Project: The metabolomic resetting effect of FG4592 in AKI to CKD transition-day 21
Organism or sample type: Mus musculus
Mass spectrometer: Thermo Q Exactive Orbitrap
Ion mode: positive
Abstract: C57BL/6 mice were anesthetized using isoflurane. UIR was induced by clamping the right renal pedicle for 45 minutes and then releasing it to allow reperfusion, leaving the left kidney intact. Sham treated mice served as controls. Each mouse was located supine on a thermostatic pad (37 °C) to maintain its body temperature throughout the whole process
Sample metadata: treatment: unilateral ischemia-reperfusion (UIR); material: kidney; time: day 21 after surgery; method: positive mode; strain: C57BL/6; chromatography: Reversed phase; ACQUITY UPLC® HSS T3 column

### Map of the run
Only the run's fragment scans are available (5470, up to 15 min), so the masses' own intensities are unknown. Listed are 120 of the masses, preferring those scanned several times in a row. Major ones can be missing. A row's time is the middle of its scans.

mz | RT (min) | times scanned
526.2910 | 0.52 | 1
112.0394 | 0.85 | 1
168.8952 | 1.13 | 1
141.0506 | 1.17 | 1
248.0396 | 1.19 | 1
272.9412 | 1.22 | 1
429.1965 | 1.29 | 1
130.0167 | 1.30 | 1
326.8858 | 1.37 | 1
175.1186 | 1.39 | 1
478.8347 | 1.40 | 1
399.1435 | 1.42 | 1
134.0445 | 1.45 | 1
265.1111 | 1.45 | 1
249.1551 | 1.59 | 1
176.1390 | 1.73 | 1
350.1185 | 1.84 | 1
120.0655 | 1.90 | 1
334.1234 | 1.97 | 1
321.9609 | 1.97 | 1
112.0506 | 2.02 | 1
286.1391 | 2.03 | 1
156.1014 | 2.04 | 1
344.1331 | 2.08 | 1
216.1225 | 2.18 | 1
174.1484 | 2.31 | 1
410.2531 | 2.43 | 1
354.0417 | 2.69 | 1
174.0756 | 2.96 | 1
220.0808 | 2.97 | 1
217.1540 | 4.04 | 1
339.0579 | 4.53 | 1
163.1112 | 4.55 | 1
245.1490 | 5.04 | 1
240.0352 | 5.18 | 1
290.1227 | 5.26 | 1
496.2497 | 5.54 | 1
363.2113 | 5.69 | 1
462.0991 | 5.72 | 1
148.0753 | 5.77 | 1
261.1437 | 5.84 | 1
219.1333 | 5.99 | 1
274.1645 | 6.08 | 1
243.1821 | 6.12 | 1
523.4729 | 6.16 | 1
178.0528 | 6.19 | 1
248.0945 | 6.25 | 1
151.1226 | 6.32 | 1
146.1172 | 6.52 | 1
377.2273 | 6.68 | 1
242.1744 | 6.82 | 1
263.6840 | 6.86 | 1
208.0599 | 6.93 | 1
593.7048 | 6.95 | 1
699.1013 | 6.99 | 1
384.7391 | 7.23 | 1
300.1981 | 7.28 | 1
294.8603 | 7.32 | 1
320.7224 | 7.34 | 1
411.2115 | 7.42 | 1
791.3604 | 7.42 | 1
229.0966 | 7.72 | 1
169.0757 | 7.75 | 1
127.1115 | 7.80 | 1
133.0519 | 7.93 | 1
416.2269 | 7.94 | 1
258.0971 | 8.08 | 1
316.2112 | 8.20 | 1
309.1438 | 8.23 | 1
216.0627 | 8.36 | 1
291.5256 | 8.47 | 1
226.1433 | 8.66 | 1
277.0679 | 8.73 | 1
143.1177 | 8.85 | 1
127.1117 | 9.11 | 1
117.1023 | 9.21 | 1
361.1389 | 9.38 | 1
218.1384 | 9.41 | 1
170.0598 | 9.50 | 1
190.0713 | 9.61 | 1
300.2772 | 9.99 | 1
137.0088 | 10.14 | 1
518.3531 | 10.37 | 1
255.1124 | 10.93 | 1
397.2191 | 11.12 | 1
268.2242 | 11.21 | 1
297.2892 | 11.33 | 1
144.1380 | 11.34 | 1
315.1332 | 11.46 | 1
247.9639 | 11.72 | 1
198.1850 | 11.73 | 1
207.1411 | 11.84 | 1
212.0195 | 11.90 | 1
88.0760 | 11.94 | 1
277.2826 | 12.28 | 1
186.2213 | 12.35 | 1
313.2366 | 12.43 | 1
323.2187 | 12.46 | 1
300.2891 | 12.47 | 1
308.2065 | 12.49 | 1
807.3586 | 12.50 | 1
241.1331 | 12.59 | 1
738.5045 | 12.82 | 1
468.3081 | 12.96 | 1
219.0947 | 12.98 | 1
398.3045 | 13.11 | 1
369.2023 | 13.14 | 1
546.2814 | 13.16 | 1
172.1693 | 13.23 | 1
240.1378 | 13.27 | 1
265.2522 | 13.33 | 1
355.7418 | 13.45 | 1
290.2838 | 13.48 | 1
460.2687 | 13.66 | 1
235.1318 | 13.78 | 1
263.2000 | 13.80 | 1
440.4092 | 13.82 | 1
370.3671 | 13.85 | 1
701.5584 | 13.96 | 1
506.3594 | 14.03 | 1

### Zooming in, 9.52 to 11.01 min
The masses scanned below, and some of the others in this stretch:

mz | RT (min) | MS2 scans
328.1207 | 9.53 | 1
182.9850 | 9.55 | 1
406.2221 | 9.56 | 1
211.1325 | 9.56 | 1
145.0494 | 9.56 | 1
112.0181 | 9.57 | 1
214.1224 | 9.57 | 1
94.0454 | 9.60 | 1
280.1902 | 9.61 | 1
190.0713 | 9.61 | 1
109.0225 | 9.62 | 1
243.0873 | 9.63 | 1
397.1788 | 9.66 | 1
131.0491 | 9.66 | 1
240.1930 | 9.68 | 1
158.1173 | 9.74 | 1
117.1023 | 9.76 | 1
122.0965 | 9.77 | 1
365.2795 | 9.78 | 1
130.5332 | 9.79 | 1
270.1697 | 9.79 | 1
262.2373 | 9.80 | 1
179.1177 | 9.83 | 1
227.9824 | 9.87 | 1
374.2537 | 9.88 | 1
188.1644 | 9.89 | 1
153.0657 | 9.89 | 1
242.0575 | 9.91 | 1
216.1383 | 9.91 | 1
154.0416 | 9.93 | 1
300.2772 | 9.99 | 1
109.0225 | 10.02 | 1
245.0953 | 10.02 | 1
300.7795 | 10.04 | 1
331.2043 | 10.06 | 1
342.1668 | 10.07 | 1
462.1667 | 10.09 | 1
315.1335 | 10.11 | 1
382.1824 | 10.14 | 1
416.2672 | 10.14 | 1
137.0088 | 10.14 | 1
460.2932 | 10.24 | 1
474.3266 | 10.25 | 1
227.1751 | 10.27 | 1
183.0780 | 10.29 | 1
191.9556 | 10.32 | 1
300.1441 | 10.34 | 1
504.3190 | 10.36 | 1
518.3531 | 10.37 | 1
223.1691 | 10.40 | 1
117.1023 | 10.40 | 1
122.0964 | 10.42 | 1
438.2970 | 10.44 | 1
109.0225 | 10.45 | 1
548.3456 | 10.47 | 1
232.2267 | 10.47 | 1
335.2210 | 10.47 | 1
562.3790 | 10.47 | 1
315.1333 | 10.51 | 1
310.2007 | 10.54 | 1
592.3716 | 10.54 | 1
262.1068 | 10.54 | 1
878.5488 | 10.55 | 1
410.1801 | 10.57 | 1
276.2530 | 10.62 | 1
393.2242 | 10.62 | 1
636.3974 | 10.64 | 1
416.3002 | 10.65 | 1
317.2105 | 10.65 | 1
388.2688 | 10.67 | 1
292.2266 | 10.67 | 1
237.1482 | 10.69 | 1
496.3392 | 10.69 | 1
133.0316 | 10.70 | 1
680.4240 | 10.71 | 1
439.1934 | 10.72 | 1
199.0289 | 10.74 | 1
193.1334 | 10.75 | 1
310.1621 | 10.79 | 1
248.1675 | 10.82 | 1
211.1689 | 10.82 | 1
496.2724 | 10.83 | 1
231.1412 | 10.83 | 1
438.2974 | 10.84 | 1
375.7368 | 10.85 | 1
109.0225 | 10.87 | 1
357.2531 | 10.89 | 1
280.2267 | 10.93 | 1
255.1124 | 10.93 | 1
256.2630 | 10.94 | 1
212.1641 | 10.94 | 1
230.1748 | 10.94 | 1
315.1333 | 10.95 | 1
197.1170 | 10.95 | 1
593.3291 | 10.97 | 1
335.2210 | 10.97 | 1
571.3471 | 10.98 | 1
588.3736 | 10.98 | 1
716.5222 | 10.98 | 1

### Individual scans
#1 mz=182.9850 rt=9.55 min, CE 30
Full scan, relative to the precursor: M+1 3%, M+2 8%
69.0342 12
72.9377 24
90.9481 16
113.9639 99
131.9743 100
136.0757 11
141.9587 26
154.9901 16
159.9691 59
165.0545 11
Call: Reads as inorganic or metal-containing ion.

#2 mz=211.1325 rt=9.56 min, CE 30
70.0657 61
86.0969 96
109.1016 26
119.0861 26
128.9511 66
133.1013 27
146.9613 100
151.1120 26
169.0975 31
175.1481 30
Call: By mass alone: 169.0975 C8H13N2O2+, 151.1120 C10H15O+, 133.1013 C10H13+, 119.0861 C9H11+, 109.1016 C8H13+, 86.0969 C5H12N+. Often a marker: 86.0969 (leucine or isoleucine immonium); isomers are possible. The spectrum may be mixed.

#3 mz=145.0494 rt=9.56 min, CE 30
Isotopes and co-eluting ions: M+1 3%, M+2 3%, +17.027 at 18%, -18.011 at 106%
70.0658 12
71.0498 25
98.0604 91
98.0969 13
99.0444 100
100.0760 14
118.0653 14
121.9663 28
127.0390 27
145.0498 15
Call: Precursor loses H2O to 127.0390, CH2O2 to 99.0444, C2H2O3 to 71.0498. By mass alone: 127.0390 C6H7O3+, 99.0444 C5H7O2+, 71.0498 C4H7O+.

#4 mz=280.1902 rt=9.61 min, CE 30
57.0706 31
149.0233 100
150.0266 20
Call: Tentative composition C16H26NO3+. This ion alone may not settle the call. The spectrum may be mixed.
Fragment ions: 57.0706: C4H9+; 149.0233: C8H5O3+

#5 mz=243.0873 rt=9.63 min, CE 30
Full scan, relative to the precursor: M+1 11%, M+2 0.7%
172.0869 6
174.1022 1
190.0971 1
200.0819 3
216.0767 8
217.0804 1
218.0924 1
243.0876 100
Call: Putatively lumichrome (C12H10N4O2, [M+H]+): Cc1cc2nc3nc(O)nc(O)c3nc2cc1C.
Fragment ions: 172.0869: C10H10N3+ loss of C2HNO2; 200.0819: C11H10N3O+ loss of HNCO; 216.0767: C11H10N3O2+ loss of HCN; 243.0876: C12H11N4O2+ (precursor)

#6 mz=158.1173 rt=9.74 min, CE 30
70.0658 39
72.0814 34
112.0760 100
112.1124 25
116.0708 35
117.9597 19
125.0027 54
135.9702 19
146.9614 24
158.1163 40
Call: Likely formula C8H15NO2 ([M+H]+, ion C8H16NO2+).
Fragment ions: 70.0658: C4H8N+ loss of C4H8O2; 72.0814: C4H10N+ loss of C4H6O2; 112.0760: C6H10NO+ loss of C2H6O; 112.1124: C7H14N+ loss of CH2O2; 116.0708: C5H10NO2+ loss of C3H6; 158.1163: C8H16NO2+ (precursor)

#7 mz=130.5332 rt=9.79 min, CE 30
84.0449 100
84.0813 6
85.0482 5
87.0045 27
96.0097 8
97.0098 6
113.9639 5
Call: Unassigned. The spectrum may be mixed.

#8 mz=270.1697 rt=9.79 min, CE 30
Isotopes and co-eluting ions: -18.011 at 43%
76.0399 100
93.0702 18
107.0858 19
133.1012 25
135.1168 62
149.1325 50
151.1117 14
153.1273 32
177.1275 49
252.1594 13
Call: Likely formula C14H23NO4 ([M+H]+, ion C14H24NO4+). Class: Carboxylic acids and derivatives.
Fragment ions: 76.0399: C2H6NO2+; 93.0702: C7H9+; 107.0858: C8H11+; 133.1012: C10H13+; 135.1168: C10H15+; 149.1325: C11H17+; 151.1117: C10H15O+; 153.1273: C10H17O+; 177.1275: C12H17O+ loss of C2H7NO3; 252.1594: C14H22NO3+ loss of H2O
Ranked candidates for C14H23NO4 [M+H]+: CCCCCC1C(=O)CCC1CC(=O)NCC(=O)O (in silico): 12%; none of these: 88%

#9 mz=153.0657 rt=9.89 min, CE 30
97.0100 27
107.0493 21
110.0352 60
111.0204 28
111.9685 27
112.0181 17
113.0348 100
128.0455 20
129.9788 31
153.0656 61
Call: Likely formula C7H8N2O2 ([M+H]+, ion C7H9N2O2+). The spectrum may be mixed.

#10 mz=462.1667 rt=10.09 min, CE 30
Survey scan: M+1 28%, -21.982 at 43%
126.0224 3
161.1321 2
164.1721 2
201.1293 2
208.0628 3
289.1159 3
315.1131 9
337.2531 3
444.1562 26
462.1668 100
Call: Precursor loses H2O to 444.1562. By mass alone: 161.1321 C12H17+. Ranked ion formulas (unconfirmed): C20H29N3NaO6S+ 0.23.

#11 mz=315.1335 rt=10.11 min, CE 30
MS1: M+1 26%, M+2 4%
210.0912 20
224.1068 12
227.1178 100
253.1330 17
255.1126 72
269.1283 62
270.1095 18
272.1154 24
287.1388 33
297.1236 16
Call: Likely formula C17H18N2O4 ([M+H]+, ion C17H19N2O4+).
Fragment ions: 210.0912: C14H12NO+; 224.1068: C15H14NO+ loss of C2H5NO3; 227.1178: C14H15N2O+ loss of C3H4O3; 253.1330: C16H17N2O+ loss of CH2O3; 255.1126: C15H15N2O2+ loss of C2H4O2; 269.1283: C16H17N2O2+ loss of CH2O2; 272.1154: C15H16N2O3+•; 287.1388: C16H19N2O3+ loss of CO; 297.1236: C17H17N2O3+ loss of H2O
Ranked candidates for C17H18N2O4 [M+H]+: C=CC1=C(C)C(=O)NC1=Cc1[nH]c(C=O)c(CCC(=O)O)c1C: 18%; C=CC1=C(C)C(=Cc2[nH]c(C=O)c(CCC(=O)O)c2C)NC1=O: 9%; none of these: 73%

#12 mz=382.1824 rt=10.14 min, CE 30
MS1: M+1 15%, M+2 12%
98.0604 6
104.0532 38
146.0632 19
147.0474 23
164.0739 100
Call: Ranked ion formulas (unconfirmed): C23H28NO2S+ 0.66. The first would be C23H27NO2S as [M+H]+. If C23H28NO2S+: assigned ions: 164.0739 C6H14NO2S+, 147.0474 C6H11O2S+, 146.0632 C6H12NOS+, 104.0532 C4H10NS+, 98.0604 C5H8NO+.

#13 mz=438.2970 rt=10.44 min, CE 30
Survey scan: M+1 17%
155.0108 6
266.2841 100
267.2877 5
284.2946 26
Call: C21H44NO6P, seen as [M+H]+: LPE O-16:1.
Fragment ions: 155.0108: C3H8O5P+; 266.2841: C18H36N+; 284.2946: C18H38NO+

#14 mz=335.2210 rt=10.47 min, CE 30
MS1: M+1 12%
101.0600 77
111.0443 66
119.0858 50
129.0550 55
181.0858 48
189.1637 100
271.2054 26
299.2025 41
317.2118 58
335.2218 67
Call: The ion is C20H31O4+.
Fragment ions: 101.0600: C5H9O2+; 111.0443: C6H7O2+; 119.0858: C9H11+; 129.0550: C6H9O3+; 181.0858: C10H13O3+; 189.1637: C14H21+; 271.2054: C19H27O+ loss of CH2O2 + H2O; 317.2118: C20H29O3+ loss of H2O; 335.2218: C20H31O4+ (precursor)

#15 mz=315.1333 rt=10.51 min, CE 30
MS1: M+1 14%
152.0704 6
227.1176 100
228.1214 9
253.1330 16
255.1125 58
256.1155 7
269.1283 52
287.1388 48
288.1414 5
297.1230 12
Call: Likely formula C17H18N2O4 ([M+H]+, ion C17H19N2O4+).
Fragment ions: 152.0704: C8H10NO2+; 227.1176: C14H15N2O+ loss of C3H4O3; 253.1330: C16H17N2O+ loss of CH2O3; 255.1125: C15H15N2O2+ loss of C2H4O2; 269.1283: C16H17N2O2+ loss of CH2O2; 287.1388: C16H19N2O3+ loss of CO; 297.1230: C17H17N2O3+ loss of H2O
Ranked candidates for C17H18N2O4 [M+H]+: C=CC1=C(C)C(=O)NC1=Cc1[nH]c(C=O)c(CCC(=O)O)c1C: 27%; C=CC1=C(C)C(=Cc2[nH]c(C=O)c(CCC(=O)O)c2C)NC1=O: 6%; none of these: 67%

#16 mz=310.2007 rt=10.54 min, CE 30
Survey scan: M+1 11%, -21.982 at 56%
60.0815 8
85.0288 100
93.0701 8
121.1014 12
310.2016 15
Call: CAR 10:3, C17H27NO4, [M+H]+; acylcarnitine by its class-specific fragments.
Fragment ions: 60.0815: C3H10N+; 85.0288: C4H5O2+; 93.0701: C7H9+; 121.1014: C9H13+; 310.2016: C17H28NO4+ (precursor)

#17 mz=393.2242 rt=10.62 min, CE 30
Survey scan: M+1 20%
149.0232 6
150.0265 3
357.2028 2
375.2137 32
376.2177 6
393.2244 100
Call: Tentatively 6-keto-PGF1a, CCCCCC(O)C=CC1C(O)CC(O)C1CC(=O)CCCCC(=O)O (C20H34O6, [M+Na]+). Class: Fatty Acyls.
Fragment ions: 149.0232: C8H5O3+; 375.2137: C20H32NaO5+ loss of H2O; 393.2244: C20H34NaO6+ (precursor)
Ranked candidates for C20H34O6 [M+Na]+: 6-keto-PGF1a, CCCCCC(O)C=CC1C(O)CC(O)C1CC(=O)CCCCC(=O)O: 63%; TXB2, CCCCCC(O)C=CC1OC(O)CC(O)C1CC=CCCCC(=O)O: 12%; 19R-Hydroxy-PGE1, CC(O)CCCC(O)C=CC1C(O)CC(=O)C1CCCCCCC(=O)O: 6%; none of these: 19%

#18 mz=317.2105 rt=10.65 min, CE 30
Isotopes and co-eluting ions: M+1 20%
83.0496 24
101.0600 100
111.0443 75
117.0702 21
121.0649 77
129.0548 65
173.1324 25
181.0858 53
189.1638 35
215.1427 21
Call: The ion is C20H29O3+.
Fragment ions: 83.0496: C5H7O+; 101.0600: C5H9O2+; 111.0443: C6H7O2+; 117.0702: C9H9+; 121.0649: C8H9O+; 129.0548: C6H9O3+; 173.1324: C13H17+; 181.0858: C10H13O3+; 189.1638: C14H21+; 215.1427: C15H19O+

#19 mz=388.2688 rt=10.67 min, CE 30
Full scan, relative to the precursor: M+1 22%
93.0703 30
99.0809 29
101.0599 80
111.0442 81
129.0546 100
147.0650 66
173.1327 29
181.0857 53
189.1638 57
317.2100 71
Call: Appears at about the same time as scan 17, and together they fit one molecule, C20H34O6, as [M+Na]+ there and [M+NH4]+ here. The ion is then C20H38NO6+.
Fragment ions: 93.0703: C7H9+; 99.0809: C6H11O+; 101.0599: C5H9O2+; 111.0442: C6H7O2+; 129.0546: C6H9O3+; 147.0650: C6H11O4+; 173.1327: C13H17+; 181.0857: C10H13O3+; 189.1638: C14H21+
Ranked candidates for C20H34O6 [M+NH4]+: 6-keto-PGF1a, CCCCCC(O)C=CC1C(O)CC(O)C1CC(=O)CCCCC(=O)O: 26%; none of these: 74%

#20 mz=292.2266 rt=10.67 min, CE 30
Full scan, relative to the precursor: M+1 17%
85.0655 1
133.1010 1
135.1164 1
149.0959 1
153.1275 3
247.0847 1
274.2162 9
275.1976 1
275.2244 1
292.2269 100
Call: The ion is C18H30NO2+.
Fragment ions: 85.0655: C5H9O+; 133.1010: C10H13+; 135.1164: C10H15+; 149.0959: C10H13O+; 153.1275: C10H17O+; 274.2162: C18H28NO+ loss of H2O; 292.2269: C18H30NO2+ (precursor)

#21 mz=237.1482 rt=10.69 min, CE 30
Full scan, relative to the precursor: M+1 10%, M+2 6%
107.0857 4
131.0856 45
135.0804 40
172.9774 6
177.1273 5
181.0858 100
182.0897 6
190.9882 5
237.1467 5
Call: The ion is C14H21O3+.
Fragment ions: 107.0857: C8H11+; 131.0856: C10H11+; 135.0804: C9H11O+; 177.1273: C12H17O+ loss of C2H4O2; 181.0858: C10H13O3+ loss of C4H8; 237.1467: C14H21O3+ (precursor)

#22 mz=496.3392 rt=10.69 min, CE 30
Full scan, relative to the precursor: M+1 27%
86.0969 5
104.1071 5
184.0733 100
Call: [M+H]+ of LPC 16:0, C24H50NO7P (rule-based lipid annotation). Branching and the place of the chain on the backbone are not determined.
Fragment ions: 86.0969: C5H12N+; 104.1071: C5H14NO+; 184.0733: C5H15NO4P+

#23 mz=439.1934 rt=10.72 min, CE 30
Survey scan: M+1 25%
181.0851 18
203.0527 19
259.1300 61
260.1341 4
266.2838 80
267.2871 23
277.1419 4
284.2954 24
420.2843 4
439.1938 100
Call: Tentative composition C20H32NaO9+. This ion alone may not settle the call.

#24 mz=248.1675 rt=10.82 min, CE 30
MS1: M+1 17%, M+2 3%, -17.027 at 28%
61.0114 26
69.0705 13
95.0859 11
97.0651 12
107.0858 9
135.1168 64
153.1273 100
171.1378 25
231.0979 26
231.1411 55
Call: The ion is C12H26NO2S+.
Fragment ions: 61.0114: C2H5S+; 69.0705: C5H9+; 95.0859: C7H11+; 97.0651: C6H9O+; 107.0858: C8H11+; 135.1168: C10H15+; 153.1273: C10H17O+; 171.1378: C10H19O2+ loss of C2H7NS; 231.1411: C12H23O2S+ loss of NH3

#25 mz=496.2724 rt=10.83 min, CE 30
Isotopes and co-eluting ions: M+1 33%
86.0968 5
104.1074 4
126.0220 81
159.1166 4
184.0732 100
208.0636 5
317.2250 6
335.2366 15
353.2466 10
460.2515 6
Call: By mass alone: 86.0968 C5H12N+. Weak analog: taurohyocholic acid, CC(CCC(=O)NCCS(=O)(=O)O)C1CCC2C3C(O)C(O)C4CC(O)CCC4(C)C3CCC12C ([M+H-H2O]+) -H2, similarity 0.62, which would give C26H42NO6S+.

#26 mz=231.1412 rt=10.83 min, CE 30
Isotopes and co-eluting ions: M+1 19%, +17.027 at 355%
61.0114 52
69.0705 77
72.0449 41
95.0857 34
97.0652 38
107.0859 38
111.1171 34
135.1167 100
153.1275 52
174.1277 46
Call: The ion is C12H23O2S+.
Fragment ions: 61.0114: C2H5S+; 69.0705: C5H9+; 95.0857: C7H11+; 97.0652: C6H9O+; 107.0859: C8H11+; 111.1171: C8H15+; 135.1167: C10H15+; 153.1275: C10H17O+ loss of C2H6OS

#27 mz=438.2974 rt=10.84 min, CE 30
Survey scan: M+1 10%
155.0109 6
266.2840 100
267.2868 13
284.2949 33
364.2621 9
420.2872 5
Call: C21H44NO6P, seen as [M+H]+: LPE O-16:1. Double-bond position and branching are not determined.
Fragment ions: 155.0109: C3H8O5P+; 266.2840: C18H36N+; 284.2949: C18H38NO+; 364.2621: C18H39NO4P+ loss of C3H6O2; 420.2872: C21H43NO5P+ loss of H2O

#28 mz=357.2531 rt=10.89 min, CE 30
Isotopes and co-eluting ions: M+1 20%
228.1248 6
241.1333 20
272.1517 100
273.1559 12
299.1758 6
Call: The ion is C22H33N2O2+.
Fragment ions: 241.1333: C15H17N2O+; 272.1517: C16H20N2O2+•; 299.1758: C18H23N2O2+ loss of C4H10

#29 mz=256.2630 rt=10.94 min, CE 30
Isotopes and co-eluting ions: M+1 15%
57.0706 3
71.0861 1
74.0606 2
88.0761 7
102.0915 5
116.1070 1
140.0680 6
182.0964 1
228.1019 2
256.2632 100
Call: Palmitamide, CCCCCCCCCCCCCCCC(N)=O or a close isomer (C16H33NO, [M+H]+).
Fragment ions: 57.0706: C4H9+; 71.0861: C5H11+; 74.0606: C3H8NO+; 88.0761: C4H10NO+; 102.0915: C5H12NO+; 116.1070: C6H14NO+; 256.2632: C16H34NO+ (precursor)

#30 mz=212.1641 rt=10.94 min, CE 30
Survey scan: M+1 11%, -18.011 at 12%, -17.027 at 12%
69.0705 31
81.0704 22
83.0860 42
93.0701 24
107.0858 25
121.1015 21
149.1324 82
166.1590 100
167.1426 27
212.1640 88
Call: The ion is C12H22NO2+.
Fragment ions: 69.0705: C5H9+; 81.0704: C6H9+; 83.0860: C6H11+; 93.0701: C7H9+; 107.0858: C8H11+; 121.1015: C9H13+ loss of C3H9NO2; 149.1324: C11H17+ loss of CH5NO2; 166.1590: C11H20N+ loss of CH2O2; 167.1426: C11H19O+ loss of CH3NO; 212.1640: C12H22NO2+ (precursor)

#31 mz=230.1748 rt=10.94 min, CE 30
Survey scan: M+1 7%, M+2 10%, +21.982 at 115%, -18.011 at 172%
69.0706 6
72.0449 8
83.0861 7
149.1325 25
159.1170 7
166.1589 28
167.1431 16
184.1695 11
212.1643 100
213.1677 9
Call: Likely formula C12H23NO3 ([M+H]+, ion C12H24NO3+).
Fragment ions: 69.0706: C5H9+; 72.0449: C3H6NO+; 83.0861: C6H11+; 149.1325: C11H17+; 159.1170: C12H15+; 166.1589: C11H20N+ loss of CH2O2 + H2O; 167.1431: C11H19O+ loss of CH5NO2; 184.1695: C11H22NO+ loss of CH2O2; 212.1643: C12H22NO2+ loss of H2O
Ranked candidates for C12H23NO3 [M+H]+: 12-amino-12-oxododecanoic acid, NC(=O)CCCCCCCCCCC(=O)O (in silico): 21%; none of these: 79%

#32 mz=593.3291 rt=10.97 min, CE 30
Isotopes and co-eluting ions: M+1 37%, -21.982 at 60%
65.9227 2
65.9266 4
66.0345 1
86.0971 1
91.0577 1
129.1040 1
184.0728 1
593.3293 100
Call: By mass alone: 86.0971 C5H12N+, 66.0345 C4H4N+.

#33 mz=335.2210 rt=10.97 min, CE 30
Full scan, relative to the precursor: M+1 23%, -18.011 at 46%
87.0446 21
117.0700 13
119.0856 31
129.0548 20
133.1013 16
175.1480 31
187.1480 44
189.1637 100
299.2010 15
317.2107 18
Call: The ion is C20H31O4+.
Fragment ions: 87.0446: C4H7O2+; 117.0700: C9H9+; 119.0856: C9H11+; 129.0548: C6H9O3+; 133.1013: C10H13+; 175.1480: C13H19+; 187.1480: C14H19+; 189.1637: C14H21+; 299.2010: C20H27O2+ loss of 2 H2O; 317.2107: C20H29O3+ loss of H2O

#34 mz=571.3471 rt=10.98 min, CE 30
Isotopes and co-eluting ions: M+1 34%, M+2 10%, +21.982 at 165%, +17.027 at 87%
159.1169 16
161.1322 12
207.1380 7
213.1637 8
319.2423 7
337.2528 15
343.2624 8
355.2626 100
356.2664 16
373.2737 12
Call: Likely formula C30H50O10 ([M+H]+, ion C30H51O10+). Much of the strong signal is not assigned to this ion.

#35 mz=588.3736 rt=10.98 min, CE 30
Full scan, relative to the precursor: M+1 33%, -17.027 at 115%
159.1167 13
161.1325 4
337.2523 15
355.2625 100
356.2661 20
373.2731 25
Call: Elutes with scan 34, and the two masses fit one molecule, C30H50O10, as [M+H]+ there and [M+NH4]+ here. That would make the ion C30H54NO10+.

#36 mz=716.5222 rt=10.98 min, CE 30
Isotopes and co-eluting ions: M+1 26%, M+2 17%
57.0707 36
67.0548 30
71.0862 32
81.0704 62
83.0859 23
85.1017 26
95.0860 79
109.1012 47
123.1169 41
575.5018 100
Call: phosphatidylethanolamine; PE 34:2; C39H74NO8P; [M+H]+.
Fragment ions: 57.0707: C4H9+; 67.0548: C5H7+; 71.0862: C5H11+; 81.0704: C6H9+; 83.0859: C6H11+; 85.1017: C6H13+; 95.0860: C7H11+; 109.1012: C8H13+; 123.1169: C9H15+; 575.5018: C37H67O4+

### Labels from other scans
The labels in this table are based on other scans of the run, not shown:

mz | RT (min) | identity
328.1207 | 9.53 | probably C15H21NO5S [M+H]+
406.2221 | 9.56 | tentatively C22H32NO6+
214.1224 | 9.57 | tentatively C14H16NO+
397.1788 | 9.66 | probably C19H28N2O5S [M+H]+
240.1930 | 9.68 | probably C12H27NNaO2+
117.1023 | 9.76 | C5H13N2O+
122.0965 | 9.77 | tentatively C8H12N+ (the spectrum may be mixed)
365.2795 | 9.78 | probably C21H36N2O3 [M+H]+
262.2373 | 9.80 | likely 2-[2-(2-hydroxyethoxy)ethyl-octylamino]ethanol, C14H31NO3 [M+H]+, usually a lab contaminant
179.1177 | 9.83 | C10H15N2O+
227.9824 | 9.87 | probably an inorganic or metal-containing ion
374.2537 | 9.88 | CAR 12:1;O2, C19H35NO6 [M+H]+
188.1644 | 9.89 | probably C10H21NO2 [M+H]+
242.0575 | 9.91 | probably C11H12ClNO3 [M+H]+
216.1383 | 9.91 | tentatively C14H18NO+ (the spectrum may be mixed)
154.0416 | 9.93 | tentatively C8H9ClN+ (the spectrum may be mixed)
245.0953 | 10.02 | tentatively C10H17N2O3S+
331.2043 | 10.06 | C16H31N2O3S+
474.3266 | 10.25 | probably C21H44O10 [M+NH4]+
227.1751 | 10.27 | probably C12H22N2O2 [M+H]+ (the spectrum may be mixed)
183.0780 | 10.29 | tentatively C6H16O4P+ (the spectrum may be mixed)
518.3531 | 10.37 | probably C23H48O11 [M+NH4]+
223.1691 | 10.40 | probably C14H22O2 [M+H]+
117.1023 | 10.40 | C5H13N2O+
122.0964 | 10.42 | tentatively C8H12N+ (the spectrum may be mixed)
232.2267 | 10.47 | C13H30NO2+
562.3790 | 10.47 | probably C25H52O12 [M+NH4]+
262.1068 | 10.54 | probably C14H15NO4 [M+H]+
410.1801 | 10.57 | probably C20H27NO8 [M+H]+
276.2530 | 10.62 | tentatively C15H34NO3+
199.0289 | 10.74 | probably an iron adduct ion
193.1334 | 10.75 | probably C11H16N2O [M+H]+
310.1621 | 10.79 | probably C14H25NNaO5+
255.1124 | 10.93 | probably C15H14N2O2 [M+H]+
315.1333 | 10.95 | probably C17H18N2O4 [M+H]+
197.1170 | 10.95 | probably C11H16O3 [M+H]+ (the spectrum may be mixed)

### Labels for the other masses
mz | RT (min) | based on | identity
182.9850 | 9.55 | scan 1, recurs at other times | probably an inorganic or metal-containing ion (perhaps background, or a peak's tail)
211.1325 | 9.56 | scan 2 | not assigned
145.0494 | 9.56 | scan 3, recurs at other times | not assigned (perhaps background, or a peak's tail)
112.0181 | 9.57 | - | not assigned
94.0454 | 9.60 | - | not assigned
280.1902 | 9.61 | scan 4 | tentatively C16H26NO3+ (the spectrum may be mixed)
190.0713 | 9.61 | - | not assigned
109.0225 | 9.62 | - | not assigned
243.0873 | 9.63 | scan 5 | putatively lumichrome, C12H10N4O2 [M+H]+
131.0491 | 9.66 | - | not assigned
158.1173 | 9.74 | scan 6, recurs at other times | probably C8H15NO2 [M+H]+ (perhaps background, or a peak's tail)
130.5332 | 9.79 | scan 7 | not assigned
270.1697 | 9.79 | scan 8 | probably C14H23NO4 [M+H]+
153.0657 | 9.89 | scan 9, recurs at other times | probably C7H8N2O2 [M+H]+ (the spectrum may be mixed) (perhaps background, or a peak's tail)
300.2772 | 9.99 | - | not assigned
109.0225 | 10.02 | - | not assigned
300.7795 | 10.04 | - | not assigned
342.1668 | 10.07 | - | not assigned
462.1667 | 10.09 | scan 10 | not assigned
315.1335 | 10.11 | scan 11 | probably C17H18N2O4 [M+H]+
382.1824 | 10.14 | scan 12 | not assigned
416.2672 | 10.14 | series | probably an ethoxylated polymer, one of a series 44.026 Da apart in neutral mass
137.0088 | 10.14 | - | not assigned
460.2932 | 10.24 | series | probably an ethoxylated polymer, one of a series 44.026 Da apart in neutral mass
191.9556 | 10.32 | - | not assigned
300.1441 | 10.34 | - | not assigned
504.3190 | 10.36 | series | probably an ethoxylated polymer, one of a series 44.026 Da apart in neutral mass
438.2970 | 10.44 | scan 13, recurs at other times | putatively LPE O-16:1, C21H44NO6P [M+H]+ (perhaps background, or a peak's tail)
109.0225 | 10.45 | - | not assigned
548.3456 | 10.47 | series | probably an ethoxylated polymer, one of a series 44.026 Da apart in neutral mass
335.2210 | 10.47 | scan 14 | C20H31O4+
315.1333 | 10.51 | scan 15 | probably C17H18N2O4 [M+H]+
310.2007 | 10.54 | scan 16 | CAR 10:3, C17H27NO4 [M+H]+
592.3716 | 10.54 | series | probably an ethoxylated polymer, one of a series 44.026 Da apart in neutral mass
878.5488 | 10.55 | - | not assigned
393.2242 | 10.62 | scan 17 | tentatively 6-keto-PGF1a, C20H34O6 [M+Na]+
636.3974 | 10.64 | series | probably an ethoxylated polymer, one of a series 44.026 Da apart in neutral mass
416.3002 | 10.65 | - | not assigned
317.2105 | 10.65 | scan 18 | C20H29O3+
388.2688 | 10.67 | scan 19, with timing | probably [M+NH4]+ of the molecule that gives 393.2242 (tentatively 6-keto-PGF1a)
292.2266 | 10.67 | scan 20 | C18H30NO2+
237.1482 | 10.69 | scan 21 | C14H21O3+
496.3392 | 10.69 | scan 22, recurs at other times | LPC 16:0, C24H50NO7P [M+H]+ (perhaps background, or a peak's tail)
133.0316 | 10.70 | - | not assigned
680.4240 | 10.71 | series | probably an ethoxylated polymer, one of a series 44.026 Da apart in neutral mass
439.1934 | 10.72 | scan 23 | tentatively C20H32NaO9+
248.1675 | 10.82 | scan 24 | C12H26NO2S+
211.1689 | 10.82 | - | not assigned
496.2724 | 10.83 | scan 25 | not assigned
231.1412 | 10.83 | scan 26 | C12H23O2S+
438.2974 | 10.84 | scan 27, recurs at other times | putatively LPE O-16:1, C21H44NO6P [M+H]+ (perhaps background, or a peak's tail)
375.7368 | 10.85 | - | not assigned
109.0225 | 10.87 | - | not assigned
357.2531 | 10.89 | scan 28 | C22H33N2O2+
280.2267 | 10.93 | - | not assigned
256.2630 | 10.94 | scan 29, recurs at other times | Palmitamide or an isomer, C16H33NO [M+H]+, usually a lab contaminant (perhaps background, or a peak's tail)
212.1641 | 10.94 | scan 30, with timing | probably [M+H-H2O]+ of the molecule that gives 230.1748 (C12H23NO3)
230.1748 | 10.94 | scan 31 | probably C12H23NO3 [M+H]+
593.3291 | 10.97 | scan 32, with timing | probably [M+Na]+ of the molecule that gives 571.3471 (C30H50O10)
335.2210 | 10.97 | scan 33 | C20H31O4+
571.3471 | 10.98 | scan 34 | probably C30H50O10 [M+H]+ (the spectrum may be mixed)
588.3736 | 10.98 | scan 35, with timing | probably [M+NH4]+ of the molecule that gives 571.3471 (C30H50O10)
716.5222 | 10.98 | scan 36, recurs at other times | PE 34:2, C39H74NO8P [M+H]+ (perhaps background, or a peak's tail)

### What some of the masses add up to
- At 10.62 min, 2 masses probably come from one molecule, tentatively 6-keto-PGF1a (C20H34O6): 393.2242 [M+Na]+ and 388.2688 [M+NH4]+.
- At 10.94 min, 2 masses probably come from one molecule, C12H23NO3: 230.1748 [M+H]+ and 212.1641 [M+H-H2O]+.
- At 10.98 min, 3 masses probably come from one molecule, C30H50O10: 571.3471 [M+H]+, 593.3291 [M+Na]+ and 588.3736 [M+NH4]+.